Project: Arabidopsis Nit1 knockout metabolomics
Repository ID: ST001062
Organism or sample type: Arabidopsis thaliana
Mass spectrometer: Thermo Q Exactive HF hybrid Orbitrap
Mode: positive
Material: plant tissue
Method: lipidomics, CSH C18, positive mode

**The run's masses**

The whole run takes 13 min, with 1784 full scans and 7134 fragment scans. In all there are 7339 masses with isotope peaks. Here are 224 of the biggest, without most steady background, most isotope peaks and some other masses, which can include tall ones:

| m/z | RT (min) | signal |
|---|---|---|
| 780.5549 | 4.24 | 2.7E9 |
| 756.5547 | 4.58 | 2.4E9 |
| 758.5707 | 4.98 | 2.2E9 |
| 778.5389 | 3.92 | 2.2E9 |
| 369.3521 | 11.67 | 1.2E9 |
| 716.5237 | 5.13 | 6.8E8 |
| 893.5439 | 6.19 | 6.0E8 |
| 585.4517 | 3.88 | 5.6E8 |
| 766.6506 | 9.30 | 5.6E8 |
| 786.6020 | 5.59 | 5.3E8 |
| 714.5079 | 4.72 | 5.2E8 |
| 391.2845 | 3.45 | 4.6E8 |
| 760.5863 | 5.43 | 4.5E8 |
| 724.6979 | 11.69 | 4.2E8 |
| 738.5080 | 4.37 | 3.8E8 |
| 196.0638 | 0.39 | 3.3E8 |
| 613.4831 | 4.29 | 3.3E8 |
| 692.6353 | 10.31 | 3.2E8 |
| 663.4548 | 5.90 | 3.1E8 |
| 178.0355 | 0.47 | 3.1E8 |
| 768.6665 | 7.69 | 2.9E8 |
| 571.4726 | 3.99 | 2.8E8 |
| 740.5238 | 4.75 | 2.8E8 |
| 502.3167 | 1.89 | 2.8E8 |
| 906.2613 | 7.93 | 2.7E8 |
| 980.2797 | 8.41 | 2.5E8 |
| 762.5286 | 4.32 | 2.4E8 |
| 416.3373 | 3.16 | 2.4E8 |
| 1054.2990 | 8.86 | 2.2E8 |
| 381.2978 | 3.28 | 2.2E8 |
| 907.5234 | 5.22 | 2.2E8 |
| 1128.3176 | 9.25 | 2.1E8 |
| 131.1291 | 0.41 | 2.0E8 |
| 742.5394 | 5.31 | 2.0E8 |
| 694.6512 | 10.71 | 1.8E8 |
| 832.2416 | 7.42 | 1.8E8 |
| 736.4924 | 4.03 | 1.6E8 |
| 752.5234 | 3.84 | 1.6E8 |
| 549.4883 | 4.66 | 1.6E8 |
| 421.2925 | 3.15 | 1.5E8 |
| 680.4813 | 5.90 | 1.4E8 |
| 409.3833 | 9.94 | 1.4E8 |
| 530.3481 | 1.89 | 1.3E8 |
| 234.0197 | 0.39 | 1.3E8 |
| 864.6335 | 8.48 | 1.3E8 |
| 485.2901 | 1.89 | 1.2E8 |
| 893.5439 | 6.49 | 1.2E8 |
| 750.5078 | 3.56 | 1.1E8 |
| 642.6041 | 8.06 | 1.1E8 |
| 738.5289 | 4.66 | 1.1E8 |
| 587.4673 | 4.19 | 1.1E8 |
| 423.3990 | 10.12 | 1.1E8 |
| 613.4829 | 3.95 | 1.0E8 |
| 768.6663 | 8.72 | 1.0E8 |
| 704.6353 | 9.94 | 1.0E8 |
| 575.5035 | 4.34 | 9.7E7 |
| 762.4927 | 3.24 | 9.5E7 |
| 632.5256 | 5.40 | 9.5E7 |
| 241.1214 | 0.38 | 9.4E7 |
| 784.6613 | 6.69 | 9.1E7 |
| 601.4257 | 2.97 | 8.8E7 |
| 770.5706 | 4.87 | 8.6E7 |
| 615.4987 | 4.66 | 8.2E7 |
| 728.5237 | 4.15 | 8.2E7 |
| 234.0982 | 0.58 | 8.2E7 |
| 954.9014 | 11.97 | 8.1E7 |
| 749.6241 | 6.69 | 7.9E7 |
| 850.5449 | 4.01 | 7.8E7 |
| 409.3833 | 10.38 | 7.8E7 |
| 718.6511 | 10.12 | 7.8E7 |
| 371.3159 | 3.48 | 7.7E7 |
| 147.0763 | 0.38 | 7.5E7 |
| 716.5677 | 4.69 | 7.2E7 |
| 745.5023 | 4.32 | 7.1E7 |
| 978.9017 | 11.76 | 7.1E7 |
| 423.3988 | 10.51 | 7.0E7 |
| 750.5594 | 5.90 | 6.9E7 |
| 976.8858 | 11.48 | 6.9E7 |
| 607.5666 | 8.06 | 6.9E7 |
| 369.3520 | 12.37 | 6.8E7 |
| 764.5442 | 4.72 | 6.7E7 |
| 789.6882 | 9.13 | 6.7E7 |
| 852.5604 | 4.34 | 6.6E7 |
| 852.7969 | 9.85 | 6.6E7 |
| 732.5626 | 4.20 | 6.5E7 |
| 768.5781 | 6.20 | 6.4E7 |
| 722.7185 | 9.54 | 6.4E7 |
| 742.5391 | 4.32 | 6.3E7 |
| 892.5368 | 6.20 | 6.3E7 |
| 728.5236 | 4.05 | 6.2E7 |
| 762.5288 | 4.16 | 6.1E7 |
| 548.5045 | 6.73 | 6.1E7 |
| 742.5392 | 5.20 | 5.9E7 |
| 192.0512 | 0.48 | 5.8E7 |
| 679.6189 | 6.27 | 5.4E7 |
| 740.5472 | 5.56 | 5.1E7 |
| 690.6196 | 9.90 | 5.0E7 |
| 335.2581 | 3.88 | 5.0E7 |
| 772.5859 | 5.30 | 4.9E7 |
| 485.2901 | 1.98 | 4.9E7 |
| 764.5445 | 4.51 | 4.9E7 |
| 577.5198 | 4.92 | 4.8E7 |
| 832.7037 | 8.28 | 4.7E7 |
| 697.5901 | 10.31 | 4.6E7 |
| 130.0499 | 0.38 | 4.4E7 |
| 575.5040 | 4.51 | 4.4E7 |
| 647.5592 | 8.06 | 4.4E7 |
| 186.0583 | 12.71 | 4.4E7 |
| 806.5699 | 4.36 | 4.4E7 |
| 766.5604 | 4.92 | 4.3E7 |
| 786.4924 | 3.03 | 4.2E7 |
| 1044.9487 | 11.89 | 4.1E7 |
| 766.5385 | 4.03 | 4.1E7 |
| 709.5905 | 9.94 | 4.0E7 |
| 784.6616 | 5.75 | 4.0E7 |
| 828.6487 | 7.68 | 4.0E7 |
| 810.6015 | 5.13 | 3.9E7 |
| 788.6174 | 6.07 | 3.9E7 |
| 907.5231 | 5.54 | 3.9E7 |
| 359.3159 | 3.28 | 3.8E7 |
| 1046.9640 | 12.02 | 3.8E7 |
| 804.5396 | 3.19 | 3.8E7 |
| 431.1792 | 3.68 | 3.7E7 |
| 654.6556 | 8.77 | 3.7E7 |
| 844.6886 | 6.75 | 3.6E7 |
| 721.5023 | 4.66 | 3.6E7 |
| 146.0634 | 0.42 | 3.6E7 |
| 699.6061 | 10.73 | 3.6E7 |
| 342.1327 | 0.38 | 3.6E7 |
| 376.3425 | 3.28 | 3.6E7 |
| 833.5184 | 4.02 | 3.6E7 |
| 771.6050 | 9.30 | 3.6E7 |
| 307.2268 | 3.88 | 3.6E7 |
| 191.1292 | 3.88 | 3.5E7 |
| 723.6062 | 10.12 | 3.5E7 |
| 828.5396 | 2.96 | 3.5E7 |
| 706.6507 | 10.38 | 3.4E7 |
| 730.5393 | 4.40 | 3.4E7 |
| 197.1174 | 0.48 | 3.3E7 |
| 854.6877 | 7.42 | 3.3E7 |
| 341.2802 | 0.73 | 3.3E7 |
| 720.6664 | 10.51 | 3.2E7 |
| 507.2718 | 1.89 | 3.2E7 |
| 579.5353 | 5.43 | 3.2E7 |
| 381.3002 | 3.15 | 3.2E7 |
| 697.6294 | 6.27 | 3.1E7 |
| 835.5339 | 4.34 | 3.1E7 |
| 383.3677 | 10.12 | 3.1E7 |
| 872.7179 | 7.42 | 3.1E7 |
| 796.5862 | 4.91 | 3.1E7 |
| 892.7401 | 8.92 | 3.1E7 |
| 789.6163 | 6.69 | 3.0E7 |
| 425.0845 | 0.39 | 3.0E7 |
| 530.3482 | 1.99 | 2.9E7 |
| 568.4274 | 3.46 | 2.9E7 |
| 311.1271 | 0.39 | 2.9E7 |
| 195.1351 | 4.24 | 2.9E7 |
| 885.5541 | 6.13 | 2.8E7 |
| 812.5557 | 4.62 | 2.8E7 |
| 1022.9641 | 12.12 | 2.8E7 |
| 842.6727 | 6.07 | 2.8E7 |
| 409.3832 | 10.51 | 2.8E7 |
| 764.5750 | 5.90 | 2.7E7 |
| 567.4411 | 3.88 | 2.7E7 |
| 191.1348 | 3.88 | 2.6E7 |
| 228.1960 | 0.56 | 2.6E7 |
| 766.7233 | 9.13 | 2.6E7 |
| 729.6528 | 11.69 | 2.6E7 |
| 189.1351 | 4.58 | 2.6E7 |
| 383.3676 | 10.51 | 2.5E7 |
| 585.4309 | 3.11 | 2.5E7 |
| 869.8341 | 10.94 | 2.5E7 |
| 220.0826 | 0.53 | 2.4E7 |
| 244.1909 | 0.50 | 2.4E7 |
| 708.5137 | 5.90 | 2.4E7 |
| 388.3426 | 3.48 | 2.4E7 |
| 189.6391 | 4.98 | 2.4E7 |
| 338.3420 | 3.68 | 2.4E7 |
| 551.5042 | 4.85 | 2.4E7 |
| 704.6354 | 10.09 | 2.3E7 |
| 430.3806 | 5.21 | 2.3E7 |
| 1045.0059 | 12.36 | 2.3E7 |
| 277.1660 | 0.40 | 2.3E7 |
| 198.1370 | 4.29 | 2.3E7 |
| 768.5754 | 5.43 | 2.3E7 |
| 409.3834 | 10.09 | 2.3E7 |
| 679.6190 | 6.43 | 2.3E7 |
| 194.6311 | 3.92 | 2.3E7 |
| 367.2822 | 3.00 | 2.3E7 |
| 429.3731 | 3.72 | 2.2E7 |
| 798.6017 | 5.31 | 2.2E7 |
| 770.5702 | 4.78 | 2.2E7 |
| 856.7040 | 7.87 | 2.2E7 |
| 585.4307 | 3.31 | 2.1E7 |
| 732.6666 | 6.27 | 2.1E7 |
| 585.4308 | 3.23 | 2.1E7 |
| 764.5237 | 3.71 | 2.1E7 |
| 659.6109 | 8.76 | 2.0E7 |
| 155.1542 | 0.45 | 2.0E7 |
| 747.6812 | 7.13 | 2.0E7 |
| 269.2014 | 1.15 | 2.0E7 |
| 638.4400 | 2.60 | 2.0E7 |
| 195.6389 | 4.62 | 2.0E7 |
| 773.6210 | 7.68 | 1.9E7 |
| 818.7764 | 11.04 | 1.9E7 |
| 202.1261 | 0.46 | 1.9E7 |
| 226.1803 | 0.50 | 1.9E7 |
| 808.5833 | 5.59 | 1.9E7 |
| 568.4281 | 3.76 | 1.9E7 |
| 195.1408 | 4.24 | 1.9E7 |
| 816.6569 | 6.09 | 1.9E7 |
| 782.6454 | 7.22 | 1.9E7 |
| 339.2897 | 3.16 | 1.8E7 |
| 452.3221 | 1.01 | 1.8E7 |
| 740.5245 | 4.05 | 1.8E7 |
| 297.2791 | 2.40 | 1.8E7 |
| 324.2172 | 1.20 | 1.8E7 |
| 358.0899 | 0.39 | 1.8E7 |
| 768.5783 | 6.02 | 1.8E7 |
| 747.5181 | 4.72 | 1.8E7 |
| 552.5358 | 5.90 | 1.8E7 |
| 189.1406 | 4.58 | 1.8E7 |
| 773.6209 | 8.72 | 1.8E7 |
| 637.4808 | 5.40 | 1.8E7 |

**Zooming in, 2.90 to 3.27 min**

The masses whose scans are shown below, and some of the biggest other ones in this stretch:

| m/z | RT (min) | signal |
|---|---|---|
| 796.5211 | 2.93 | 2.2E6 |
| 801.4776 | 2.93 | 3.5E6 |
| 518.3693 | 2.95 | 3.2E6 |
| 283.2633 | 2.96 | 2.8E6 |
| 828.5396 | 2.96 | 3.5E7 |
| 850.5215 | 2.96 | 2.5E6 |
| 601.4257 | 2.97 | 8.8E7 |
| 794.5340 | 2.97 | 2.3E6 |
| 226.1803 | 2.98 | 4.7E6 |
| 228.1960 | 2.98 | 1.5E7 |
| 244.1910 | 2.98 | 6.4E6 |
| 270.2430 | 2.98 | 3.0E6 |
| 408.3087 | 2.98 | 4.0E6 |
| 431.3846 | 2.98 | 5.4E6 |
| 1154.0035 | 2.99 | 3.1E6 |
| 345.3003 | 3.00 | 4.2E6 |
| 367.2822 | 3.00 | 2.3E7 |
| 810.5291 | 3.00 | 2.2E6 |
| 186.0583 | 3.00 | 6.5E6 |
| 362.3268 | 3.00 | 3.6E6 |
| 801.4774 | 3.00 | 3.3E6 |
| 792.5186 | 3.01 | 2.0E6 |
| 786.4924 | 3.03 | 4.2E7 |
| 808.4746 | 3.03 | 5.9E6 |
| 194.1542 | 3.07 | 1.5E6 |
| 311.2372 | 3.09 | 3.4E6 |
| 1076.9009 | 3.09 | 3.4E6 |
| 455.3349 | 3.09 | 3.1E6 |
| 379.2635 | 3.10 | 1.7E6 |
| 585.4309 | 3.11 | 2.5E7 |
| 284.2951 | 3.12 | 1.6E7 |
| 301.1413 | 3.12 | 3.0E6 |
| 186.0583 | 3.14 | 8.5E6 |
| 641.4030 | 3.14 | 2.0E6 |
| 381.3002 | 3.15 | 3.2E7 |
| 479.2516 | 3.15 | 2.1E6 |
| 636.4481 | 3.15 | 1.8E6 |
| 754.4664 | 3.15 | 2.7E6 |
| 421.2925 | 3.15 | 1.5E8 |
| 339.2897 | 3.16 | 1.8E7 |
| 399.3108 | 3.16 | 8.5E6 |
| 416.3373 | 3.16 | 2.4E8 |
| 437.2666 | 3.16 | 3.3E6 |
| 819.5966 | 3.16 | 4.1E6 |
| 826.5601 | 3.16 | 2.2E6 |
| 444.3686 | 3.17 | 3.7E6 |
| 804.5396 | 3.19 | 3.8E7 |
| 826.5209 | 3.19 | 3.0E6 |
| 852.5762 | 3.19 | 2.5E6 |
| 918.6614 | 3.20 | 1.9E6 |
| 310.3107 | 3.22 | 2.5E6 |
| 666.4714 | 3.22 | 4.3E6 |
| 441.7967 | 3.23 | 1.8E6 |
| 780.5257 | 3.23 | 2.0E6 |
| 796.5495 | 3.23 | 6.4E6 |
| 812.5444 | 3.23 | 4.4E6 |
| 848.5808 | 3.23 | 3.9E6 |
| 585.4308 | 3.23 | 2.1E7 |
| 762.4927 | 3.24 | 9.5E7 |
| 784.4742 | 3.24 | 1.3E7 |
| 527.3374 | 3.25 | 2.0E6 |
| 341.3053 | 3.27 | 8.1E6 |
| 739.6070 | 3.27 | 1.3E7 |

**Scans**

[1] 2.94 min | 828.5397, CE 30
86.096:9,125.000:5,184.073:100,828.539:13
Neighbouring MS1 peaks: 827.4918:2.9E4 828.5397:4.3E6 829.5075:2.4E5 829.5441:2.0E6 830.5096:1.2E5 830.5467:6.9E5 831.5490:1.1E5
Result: Likely the lipid PC 36:5;O3 (C44H78NO11P, [M+H]+).
Annotated peaks:
828.539: C44H79NO11P+ (precursor)
184.073: C5H15NO4P+
125.000: C2H6O4P+
86.096: C5H12N+

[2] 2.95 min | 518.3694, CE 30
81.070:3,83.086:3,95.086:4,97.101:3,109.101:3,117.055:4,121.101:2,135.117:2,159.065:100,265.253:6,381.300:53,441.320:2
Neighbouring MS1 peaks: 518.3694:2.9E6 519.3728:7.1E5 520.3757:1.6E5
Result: Composition C27H52NO8+; not identified further.
Annotated peaks:
381.300: C23H41O4+
265.253: C18H33O+
159.065: C7H11O4+
95.086: C7H11+

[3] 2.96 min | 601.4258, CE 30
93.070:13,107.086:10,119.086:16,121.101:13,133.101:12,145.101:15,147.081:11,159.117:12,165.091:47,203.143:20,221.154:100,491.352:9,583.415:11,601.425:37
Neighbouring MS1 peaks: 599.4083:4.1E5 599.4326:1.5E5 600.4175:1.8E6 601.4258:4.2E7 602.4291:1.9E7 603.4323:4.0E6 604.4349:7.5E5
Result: Composition C40H57O4+; not identified further. Likely class: Prenol lipids.
Annotated peaks:
601.425: C40H57O4+ (precursor)
583.415: C40H55O3+ (H2O lost)
491.352: C33H47O3+
221.154: C14H21O2+
203.143: C14H19O+
165.091: C10H13O2+
159.117: C12H15+
147.081: C10H11O+
145.101: C11H13+
133.101: C10H13+
119.086: C9H11+
107.086: C8H11+
93.070: C7H9+

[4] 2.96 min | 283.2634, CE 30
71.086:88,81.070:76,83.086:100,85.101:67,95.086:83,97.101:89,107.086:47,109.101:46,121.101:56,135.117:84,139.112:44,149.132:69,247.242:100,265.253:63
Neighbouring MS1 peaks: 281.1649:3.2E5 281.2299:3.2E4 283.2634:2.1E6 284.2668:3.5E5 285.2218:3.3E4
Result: Composition C18H35O2+; not identified further.
Annotated peaks:
265.253: C18H33O+ (H2O lost)
247.242: C18H31+ (2 H2O lost)
149.132: C11H17+
139.112: C9H15O+
135.117: C10H15+
109.101: C8H13+
107.086: C8H11+
97.101: C7H13+
95.086: C7H11+
85.101: C6H13+
83.086: C6H11+
81.070: C6H9+
71.086: C5H11+

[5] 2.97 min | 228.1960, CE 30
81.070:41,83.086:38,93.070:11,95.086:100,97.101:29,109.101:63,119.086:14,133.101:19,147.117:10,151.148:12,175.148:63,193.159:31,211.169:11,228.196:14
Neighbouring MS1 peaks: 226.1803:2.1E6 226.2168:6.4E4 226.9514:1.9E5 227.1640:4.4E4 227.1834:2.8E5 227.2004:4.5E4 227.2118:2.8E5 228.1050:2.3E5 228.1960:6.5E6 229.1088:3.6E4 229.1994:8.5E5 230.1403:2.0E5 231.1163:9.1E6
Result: Composition C13H26NO2+; not identified further. Likely class: Fatty Acyls.
Annotated peaks:
228.196: C13H26NO2+ (precursor)
211.169: C13H23O2+ (NH3 lost)
193.159: C13H21O+ (H2O + NH3 lost)
175.148: C13H19+ (2 H2O + NH3 lost)
151.148: C11H19+ (C2H7NO2 lost)
147.117: C11H15+
133.101: C10H13+
119.086: C9H11+
109.101: C8H13+
97.101: C7H13+
95.086: C7H11+
93.070: C7H9+
83.086: C6H11+
81.070: C6H9+

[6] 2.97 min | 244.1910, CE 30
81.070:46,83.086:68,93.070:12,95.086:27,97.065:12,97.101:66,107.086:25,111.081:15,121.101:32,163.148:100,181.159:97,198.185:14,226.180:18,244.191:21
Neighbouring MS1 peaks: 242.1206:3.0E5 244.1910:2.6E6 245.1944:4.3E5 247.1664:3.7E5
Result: Composition C13H26NO3+; not identified further.
Annotated peaks:
244.191: C13H26NO3+ (precursor)
226.180: C13H24NO2+ (H2O lost)
198.185: C12H24NO+ (CH2O2 lost)
181.159: C12H21O+ (CH5NO2 lost)
163.148: C12H19+
111.081: C7H11O+
107.086: C8H11+
97.101: C7H13+
97.065: C6H9O+
95.086: C7H11+
93.070: C7H9+
83.086: C6H11+
81.070: C6H9+

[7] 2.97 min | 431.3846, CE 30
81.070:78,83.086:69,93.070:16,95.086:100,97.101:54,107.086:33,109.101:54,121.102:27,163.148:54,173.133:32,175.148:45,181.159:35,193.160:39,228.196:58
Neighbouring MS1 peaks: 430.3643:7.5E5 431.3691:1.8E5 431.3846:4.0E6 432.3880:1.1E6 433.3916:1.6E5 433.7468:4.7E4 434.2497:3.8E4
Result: Tentative formulas, best first: C24H51N2O4+ 0.77. Assuming C24H51N2O4+: fragments: 228.196 C13H26NO2+, 193.160 C13H21O+, 181.159 C12H21O+, 175.148 C13H19+, 173.133 C13H17+, 163.148 C12H19+, 109.101 C8H13+, 107.086 C8H11+, 97.101 C7H13+, 95.086 C7H11+, 93.070 C7H9+, 83.086 C6H11+, 81.070 C6H9+.

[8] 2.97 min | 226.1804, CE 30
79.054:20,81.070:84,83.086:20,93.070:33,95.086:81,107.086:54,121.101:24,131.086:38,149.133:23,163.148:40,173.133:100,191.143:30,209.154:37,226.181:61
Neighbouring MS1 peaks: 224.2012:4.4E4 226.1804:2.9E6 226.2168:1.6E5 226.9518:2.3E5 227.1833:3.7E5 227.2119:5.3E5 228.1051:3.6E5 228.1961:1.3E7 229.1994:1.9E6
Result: Elutes with scan 6, which has this ion among its fragments, so it may be a piece formed before the scan. Without that clue: Level 3: related to the [M+H-H2O]+ ion of Brassylic acid, O=C(O)CCCCCCCCCCCC(=O)O, with +HN -O (-0.9840 Da). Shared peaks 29, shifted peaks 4. That gives C13H24NO2+. Likely change: O replaced by NH (such as acid to amide). The link is tentative.
Annotated peaks:
226.181: C13H24NO2+ (precursor)
209.154: C13H21O2+ (NH3 lost)
191.143: C13H19O+ (H2O + NH3 lost)
173.133: C13H17+ (2 H2O + NH3 lost)
163.148: C12H19+ (CH5NO2 lost)
149.133: C11H17+ (C2H7NO2 lost)
131.086: C10H11+
107.086: C8H11+
95.086: C7H11+
93.070: C7H9+
83.086: C6H11+
81.070: C6H9+
79.054: C6H7+

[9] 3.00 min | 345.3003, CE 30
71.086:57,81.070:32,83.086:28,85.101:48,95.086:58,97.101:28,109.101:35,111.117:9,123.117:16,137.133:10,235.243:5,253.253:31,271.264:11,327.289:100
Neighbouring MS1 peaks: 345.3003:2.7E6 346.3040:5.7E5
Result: Likely the lipid MG 17:0 (C20H40O4, [M+H]+).
Annotated peaks:
327.289: C20H39O3+ (H2O lost)
271.264: C17H35O2+ (C3H6O2 lost)
253.253: C17H33O+ (C3H8O3 lost)
235.243: C17H31+
137.133: C10H17+
123.117: C9H15+
111.117: C8H15+
109.101: C8H13+
97.101: C7H13+
95.086: C7H11+
85.101: C6H13+
83.086: C6H11+
81.070: C6H9+
71.086: C5H11+

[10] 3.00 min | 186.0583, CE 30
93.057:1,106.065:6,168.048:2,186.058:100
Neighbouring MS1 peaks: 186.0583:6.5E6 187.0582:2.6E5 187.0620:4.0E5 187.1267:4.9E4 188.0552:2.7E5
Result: Ion formula probably C8H12NO2S+. The call may need more than this one scan.
Annotated peaks:
186.058: C8H12NO2S+ (precursor)
168.048: C8H10NOS+ (H2O lost)
106.065: C7H8N+ (CH4O2S lost)
93.057: C6H7N+•

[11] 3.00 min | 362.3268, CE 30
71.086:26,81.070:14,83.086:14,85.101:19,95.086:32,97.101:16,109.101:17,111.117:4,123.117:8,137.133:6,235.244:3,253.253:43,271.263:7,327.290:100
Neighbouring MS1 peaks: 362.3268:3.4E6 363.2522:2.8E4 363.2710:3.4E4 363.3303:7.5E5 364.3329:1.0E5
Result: Appears at about the same time as scan 9, and together they fit one molecule, C20H40O4, as [M+H]+ there and [M+NH4]+ here. C20H40O4, [M+NH4]+: MG 17:0 or an isomer (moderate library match). Class: monoacylglycerol.
Annotated peaks:
327.290: C20H39O3+ (H2O + NH3 lost)
123.117: C9H15+
95.086: C7H11+
85.101: C6H13+
83.086: C6H11+
81.070: C6H9+
71.086: C5H11+

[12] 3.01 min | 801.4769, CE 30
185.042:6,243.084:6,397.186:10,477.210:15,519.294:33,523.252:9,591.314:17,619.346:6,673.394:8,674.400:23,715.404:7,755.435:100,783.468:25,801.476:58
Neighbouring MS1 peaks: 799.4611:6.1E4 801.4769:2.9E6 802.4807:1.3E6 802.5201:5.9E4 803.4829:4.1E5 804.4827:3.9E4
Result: Losses from the precursor: H2O to 783.468, C2H6O to 755.435.

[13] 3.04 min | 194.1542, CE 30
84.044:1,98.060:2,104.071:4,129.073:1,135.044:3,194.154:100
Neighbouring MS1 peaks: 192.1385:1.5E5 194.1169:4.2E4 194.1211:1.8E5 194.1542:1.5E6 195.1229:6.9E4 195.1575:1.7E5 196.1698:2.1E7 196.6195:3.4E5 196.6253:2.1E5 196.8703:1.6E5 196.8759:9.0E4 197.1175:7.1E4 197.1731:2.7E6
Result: Composition C12H20NO+; not identified further. May be an in-source fragment.

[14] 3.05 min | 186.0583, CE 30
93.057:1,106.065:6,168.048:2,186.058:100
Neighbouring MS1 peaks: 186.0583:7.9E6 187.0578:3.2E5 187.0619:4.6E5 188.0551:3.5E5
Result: Ion formula probably C8H12NO2S+. The call may need more than this one scan.
Annotated peaks:
186.058: C8H12NO2S+ (precursor)
168.048: C8H10NOS+ (H2O lost)
106.065: C7H8N+ (CH4O2S lost)
93.057: C6H7N+•

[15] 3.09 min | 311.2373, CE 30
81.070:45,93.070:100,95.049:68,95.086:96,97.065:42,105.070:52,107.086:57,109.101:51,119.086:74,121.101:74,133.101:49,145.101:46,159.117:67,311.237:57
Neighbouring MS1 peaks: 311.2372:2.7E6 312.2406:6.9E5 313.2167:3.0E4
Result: Composition C22H31O+; not identified further.
Possible structures (probability):
Desogestrel, C#CC1(O)CCC2C3CCC4=CCCCC4C3C(=C)CC21CC as [M+H]+: 7%
CC(C=CC=C(C)C1=CC2=C(C)CCCC2(C)CCC1)=CC=O as [M+H]+: 7%
CC(C=CC=C(C)C1=CC2=C(CCC1)CCCC2(C)C)=CC=O as [M+H]+: 6%
CC12Cc3cocc3CC1CCC1C2CCC2(C)C1CCC2(C)O as [M+H-H2O]+: 4%
not listed: 76%
Annotated peaks:
311.237: C22H31O+ (precursor)
159.117: C12H15+
145.101: C11H13+
133.101: C10H13+
119.086: C9H11+
109.101: C8H13+
107.086: C8H11+
105.070: C8H9+
97.065: C6H9O+
95.086: C7H11+
95.049: C6H7O+
93.070: C7H9+
81.070: C6H9+

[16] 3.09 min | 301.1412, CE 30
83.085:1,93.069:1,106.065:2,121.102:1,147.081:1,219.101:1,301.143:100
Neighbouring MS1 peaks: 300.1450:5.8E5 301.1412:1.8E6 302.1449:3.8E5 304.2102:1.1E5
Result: Composition C16H22NaO4+; not identified further. Likely class: Benzene and substituted derivatives. Another ion of the same compound would help confirm this.
Annotated peaks:
301.143: C16H22NaO4+ (precursor)
219.101: C13H15O3+ (C3H7NaO lost)
147.081: C10H11O+
93.069: C7H9+
83.085: C6H11+

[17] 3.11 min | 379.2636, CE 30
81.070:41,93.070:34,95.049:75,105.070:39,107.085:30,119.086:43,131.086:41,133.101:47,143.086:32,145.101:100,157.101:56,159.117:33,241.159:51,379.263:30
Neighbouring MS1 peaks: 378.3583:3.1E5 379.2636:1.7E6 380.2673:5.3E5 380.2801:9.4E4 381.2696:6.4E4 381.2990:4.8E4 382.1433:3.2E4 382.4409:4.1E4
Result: Composition C26H35O2+; not identified further. Likely class: Prenol lipids.
Annotated peaks:
379.263: C26H35O2+ (precursor)
241.159: C17H21O+
159.117: C12H15+
157.101: C12H13+
145.101: C11H13+
143.086: C11H11+
133.101: C10H13+
131.086: C10H11+
119.086: C9H11+
107.085: C8H11+
105.070: C8H9+
95.049: C6H7O+
93.070: C7H9+
81.070: C6H9+

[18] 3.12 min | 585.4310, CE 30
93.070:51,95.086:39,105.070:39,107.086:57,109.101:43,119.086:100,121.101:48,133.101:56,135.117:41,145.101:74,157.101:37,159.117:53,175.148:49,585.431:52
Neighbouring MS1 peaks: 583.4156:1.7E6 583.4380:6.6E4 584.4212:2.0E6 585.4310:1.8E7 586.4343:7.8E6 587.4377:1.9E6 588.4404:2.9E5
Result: Tentative: Antheraxanthin (C40H56O3, [M+H]+), CC(C=CC=C(C)C=CC1=C(C)CC(O)CC1(C)C)=CC=CC=C(C)C=CC=C(C)C=CC12OC1(C)CC(O)CC2(C)C, or a close isomer. (Prenol lipids).
Annotated peaks:
585.431: C40H57O3+ (precursor)
175.148: C13H19+
159.117: C12H15+
157.101: C12H13+
145.101: C11H13+
135.117: C10H15+
133.101: C10H13+
119.086: C9H11+
109.101: C8H13+
107.086: C8H11+
105.070: C8H9+
95.086: C7H11+
93.070: C7H9+

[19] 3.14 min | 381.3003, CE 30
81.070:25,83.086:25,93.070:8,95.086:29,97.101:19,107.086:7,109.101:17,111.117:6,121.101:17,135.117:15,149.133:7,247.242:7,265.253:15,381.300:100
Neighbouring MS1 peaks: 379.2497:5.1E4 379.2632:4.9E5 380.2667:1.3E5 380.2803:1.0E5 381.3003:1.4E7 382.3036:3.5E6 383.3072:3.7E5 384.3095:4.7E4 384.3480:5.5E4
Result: Composition C23H41O4+; not identified further. Likely class: Glycerolipids.
Annotated peaks:
381.300: C23H41O4+ (precursor)
265.253: C18H33O+
247.242: C18H31+
149.133: C11H17+
135.117: C10H15+
111.117: C8H15+
109.101: C8H13+
107.086: C8H11+
97.101: C7H13+
95.086: C7H11+
93.070: C7H9+
83.086: C6H11+
81.070: C6H9+

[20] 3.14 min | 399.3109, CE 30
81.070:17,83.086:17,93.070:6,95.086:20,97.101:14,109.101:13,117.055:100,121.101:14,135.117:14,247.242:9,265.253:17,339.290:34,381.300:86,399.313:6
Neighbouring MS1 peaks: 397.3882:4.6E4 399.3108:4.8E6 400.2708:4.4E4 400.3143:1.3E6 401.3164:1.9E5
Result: Ion formula probably C23H43O5+.
Annotated peaks:
399.313: C23H43O5+ (precursor)
381.300: C23H41O4+ (H2O lost)
339.290: C21H39O3+ (C2H4O2 lost)
265.253: C18H33O+
247.242: C18H31+
135.117: C10H15+
117.055: C5H9O3+
109.101: C8H13+
97.101: C7H13+
95.086: C7H11+
93.070: C7H9+
83.086: C6H11+
81.070: C6H9+

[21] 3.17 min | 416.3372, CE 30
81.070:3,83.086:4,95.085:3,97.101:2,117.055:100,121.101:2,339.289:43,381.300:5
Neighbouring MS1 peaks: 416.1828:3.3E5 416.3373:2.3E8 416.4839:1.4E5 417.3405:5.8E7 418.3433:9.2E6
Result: Comes out with scan 20, and together they fit one molecule, C23H42O5, as [M+H]+ there and [M+NH4]+ here. That would make the ion C23H46NO5+.
Annotated peaks:
381.300: C23H41O4+ (H2O + NH3 lost)
339.289: C21H39O3+ (C2H7NO2 lost)
117.055: C5H9O3+
83.086: C6H11+

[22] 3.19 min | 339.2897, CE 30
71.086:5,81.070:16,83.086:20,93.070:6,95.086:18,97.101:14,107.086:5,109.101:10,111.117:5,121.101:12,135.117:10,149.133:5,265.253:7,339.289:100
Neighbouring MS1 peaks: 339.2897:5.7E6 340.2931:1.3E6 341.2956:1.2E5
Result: Composition C21H39O3+; not identified further. Likely class: Glycerolipids. May be an in-source fragment.
Annotated peaks:
339.289: C21H39O3+ (precursor)
265.253: C18H33O+ (C3H6O2 lost)
149.133: C11H17+
135.117: C10H15+
111.117: C8H15+
109.101: C8H13+
107.086: C8H11+
97.101: C7H13+
95.086: C7H11+
93.070: C7H9+
83.086: C6H11+
81.070: C6H9+
71.086: C5H11+

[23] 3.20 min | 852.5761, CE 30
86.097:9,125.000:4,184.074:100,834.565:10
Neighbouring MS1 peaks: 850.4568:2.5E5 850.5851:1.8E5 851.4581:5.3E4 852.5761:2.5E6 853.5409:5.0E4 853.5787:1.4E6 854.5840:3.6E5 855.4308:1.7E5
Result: Composition C47H83NO10P+; not identified further. Likely class: Glycerophospholipids.
Annotated peaks:
834.565: C47H81NO9P+ (H2O lost)
184.074: C5H15NO4P+
125.000: C2H6O4P+
86.097: C5H12N+

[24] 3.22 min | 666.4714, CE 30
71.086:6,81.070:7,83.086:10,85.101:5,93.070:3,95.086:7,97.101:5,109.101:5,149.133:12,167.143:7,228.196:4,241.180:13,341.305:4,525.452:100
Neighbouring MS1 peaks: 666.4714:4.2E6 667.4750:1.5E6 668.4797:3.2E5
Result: Composition C34H69NO9P+; not identified further. Likely class: Glycerophospholipids.
Annotated peaks:
525.452: C32H61O5+
341.305: C21H41O3+
241.180: C14H25O3+
228.196: C13H26NO2+
167.143: C11H19O+
149.133: C11H17+
109.101: C8H13+
97.101: C7H13+
95.086: C7H11+
85.101: C6H13+
83.086: C6H11+
81.070: C6H9+
71.086: C5H11+

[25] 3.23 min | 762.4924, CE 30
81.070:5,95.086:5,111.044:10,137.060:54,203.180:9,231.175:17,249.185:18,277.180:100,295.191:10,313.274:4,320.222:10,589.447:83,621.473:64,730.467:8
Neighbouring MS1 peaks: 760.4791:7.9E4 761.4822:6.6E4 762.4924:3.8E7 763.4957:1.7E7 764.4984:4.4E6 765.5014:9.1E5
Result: Composition C39H73NO11P+; not identified further. Likely class: Glycerophospholipids. Another ion of the same compound would help confirm this.
Annotated peaks:
730.467: C38H69NO10P+ (CH4O lost)
621.473: C37H65O7+
589.447: C36H61O6+
320.222: C19H30NO3+
313.274: C19H37O3+
295.191: C17H27O4+
277.180: C17H25O3+
249.185: C16H25O2+
231.175: C16H23O+
203.180: C15H23+
137.060: C8H9O2+
111.044: C6H7O2+
95.086: C7H11+
81.070: C6H9+

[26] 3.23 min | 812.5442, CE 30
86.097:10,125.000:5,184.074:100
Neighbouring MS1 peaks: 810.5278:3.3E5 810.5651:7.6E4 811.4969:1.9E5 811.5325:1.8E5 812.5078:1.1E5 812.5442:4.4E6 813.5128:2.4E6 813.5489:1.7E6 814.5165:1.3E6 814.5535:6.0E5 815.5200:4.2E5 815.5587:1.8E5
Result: Composition C44H79NO10P+; not identified further. Likely class: Glycerophospholipids.
Annotated peaks:
184.074: C5H15NO4P+
125.000: C2H6O4P+
86.097: C5H12N+

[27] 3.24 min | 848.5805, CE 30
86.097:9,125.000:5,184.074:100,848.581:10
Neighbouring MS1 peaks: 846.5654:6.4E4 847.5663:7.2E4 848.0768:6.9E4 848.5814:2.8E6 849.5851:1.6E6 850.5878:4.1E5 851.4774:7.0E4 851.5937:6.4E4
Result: C48H83NO9P+; most likely C48H82NO9P as [M+H]+. No structure assigned. Likely class: Glycerophospholipids.
Annotated peaks:
848.581: C48H83NO9P+ (precursor)
184.074: C5H15NO4P+
125.000: C2H6O4P+
86.097: C5H12N+

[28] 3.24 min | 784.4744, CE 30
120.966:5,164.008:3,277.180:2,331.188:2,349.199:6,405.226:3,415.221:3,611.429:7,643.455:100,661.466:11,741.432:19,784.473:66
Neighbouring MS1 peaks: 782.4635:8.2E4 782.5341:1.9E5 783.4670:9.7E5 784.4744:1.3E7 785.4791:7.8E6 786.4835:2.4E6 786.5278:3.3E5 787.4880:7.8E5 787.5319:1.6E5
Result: C39H72NNaO11P+; most likely C39H72NO11P as [M+Na]+. No structure assigned. Likely class: Glycerophospholipids.
Possible structures for C39H72NO11P [M+Na]+ (probability):
CCCCCCCCCCCCCCCC(=O)OC(COC(=O)CC=CCC1C(O)CC(O)C1C=CC(O)CCCCC)COP(=O)(O)OCCN: 15%
CCCCCCCCCCCCCCCC(=O)OCC(COP(=O)(O)OCCN)OC(=O)CC=CCC1C(O)CC(O)C1C=CC(O)CCCCC: 9%
not listed: 76%
Annotated peaks:
784.473: C39H72NNaO11P+ (precursor)
741.432: C37H67NaO11P+ (C2H5N lost)
643.455: C37H64NaO7+
349.199: C18H30NaO5+

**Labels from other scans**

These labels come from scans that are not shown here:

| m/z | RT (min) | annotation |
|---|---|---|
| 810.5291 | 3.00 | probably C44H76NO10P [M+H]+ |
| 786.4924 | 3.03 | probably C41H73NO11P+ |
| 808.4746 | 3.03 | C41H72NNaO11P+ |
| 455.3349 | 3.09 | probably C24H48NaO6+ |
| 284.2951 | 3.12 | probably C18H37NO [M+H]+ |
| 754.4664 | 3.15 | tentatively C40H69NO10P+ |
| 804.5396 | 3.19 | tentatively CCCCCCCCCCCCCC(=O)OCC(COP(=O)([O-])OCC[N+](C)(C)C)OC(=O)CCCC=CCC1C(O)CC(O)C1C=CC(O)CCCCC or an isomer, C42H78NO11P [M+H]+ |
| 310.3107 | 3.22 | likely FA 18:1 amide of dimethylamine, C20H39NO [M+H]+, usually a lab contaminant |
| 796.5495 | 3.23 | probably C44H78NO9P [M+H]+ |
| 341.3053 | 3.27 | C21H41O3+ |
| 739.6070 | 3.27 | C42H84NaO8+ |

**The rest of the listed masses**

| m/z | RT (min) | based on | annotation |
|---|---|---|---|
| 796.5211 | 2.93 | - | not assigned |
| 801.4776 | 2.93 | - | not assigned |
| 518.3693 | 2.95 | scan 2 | C27H52NO8+ |
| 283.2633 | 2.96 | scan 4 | C18H35O2+ |
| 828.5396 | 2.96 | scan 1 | likely PC 36:5;O3, C44H78NO11P [M+H]+ |
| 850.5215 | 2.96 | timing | probably [M+Na]+ of the molecule that gives 828.5396 (likely PC 36:5;O3) |
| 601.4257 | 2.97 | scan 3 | C40H57O4+ |
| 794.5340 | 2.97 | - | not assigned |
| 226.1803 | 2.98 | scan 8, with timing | C13H24NO2+, probably an in-source fragment of the molecule that gives 244.1910 (C13H26NO3+) |
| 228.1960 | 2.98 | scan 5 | C13H26NO2+ |
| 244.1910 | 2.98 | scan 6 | C13H26NO3+ |
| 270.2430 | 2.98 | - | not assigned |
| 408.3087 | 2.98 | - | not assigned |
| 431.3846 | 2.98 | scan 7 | not assigned |
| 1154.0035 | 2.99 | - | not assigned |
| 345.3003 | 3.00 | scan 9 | likely MG 17:0, C20H40O4 [M+H]+ |
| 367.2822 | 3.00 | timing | probably [M+Na]+ of the molecule that gives 345.3003 (likely MG 17:0) |
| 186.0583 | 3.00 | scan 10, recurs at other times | tentatively C8H12NO2S+ (perhaps background, or a peak's tail) |
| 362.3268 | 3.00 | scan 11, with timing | probably [M+NH4]+ of the molecule that gives 345.3003 (likely MG 17:0) |
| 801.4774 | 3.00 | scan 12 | not assigned |
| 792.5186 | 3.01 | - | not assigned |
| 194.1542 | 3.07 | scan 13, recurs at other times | probably C12H20NO+ (perhaps background, or a peak's tail) |
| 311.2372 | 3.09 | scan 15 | C22H31O+ |
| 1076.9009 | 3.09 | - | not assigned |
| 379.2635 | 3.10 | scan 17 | C26H35O2+ |
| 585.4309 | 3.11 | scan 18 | tentatively Antheraxanthin or an isomer, C40H56O3 [M+H]+ |
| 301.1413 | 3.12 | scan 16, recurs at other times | probably C16H22NaO4+ (perhaps background, or a peak's tail) |
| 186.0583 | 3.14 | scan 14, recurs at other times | tentatively C8H12NO2S+ (perhaps background, or a peak's tail) |
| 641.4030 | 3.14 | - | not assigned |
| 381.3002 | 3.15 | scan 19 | C23H41O4+ |
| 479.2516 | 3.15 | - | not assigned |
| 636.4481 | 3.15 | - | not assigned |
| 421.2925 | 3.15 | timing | probably [M+Na]+ of the molecule that gives 416.3373 (C23H42O5) |
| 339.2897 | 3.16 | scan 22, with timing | C21H39O3+, probably an in-source fragment of the molecule that gives 416.3373 (C23H42O5) |
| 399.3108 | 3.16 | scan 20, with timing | probably [M+H]+ of the molecule that gives 416.3373 (C23H42O5) |
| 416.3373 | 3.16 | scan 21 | C23H46NO5+, which with 399.3108, 421.2925, 437.2666, 819.5966 and 339.2897 fits [M+NH4]+ of C23H42O5 |
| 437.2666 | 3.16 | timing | probably [M+K]+ of the molecule that gives 416.3373 (C23H42O5) |
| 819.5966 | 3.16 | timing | probably [2M+Na]+ of the molecule that gives 416.3373 (C23H42O5) |
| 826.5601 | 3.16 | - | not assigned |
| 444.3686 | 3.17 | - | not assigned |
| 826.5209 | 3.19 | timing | probably [M+Na]+ of the molecule that gives 804.5396 (C42H78NO11P) |
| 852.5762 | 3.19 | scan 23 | C47H83NO10P+ |
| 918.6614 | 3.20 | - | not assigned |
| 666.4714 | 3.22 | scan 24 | C34H69NO9P+ |
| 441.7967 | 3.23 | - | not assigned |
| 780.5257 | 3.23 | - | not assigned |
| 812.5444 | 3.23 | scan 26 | C44H79NO10P+ |
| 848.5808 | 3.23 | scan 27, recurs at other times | probably C48H82NO9P [M+H]+ (perhaps background, or a peak's tail) |
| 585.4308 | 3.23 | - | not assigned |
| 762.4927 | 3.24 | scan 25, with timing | probably [M+H]+ of the molecule that gives 784.4742 (C39H72NO11P) |
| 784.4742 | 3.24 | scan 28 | probably C39H72NO11P [M+Na]+ |
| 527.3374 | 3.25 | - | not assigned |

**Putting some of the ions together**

- At 2.96 min, 2 masses probably come from one molecule, likely PC 36:5;O3 (C44H78NO11P): 828.5396 [M+H]+ and 850.5215 [M+Na]+.
- At 3.00 min, 3 masses probably come from one molecule, likely MG 17:0 (C20H40O4): 345.3003 [M+H]+, 367.2822 [M+Na]+ and 362.3268 [M+NH4]+.
- At 3.16 min, 6 masses probably come from one molecule, C23H42O5: 416.3373 [M+NH4]+, 399.3108 [M+H]+, 421.2925 [M+Na]+, 437.2666 [M+K]+, 819.5966 [2M+Na]+ and 339.2897 fragment.
- At 3.19 min, 2 masses probably come from one molecule, tentatively CCCCCCCCCCCCCC(=O)OCC(COP(=O)([O-])OCC[N+](C)(C)C)OC(=O)CCCC=CCC1C(O)CC(O)C1C=CC(O)CCCCC or an isomer (C42H78NO11P): 804.5396 [M+H]+ and 826.5209 [M+Na]+.
- At 3.24 min, 2 masses probably come from one molecule, C39H72NO11P: 784.4742 [M+Na]+ and 762.4927 [M+H]+.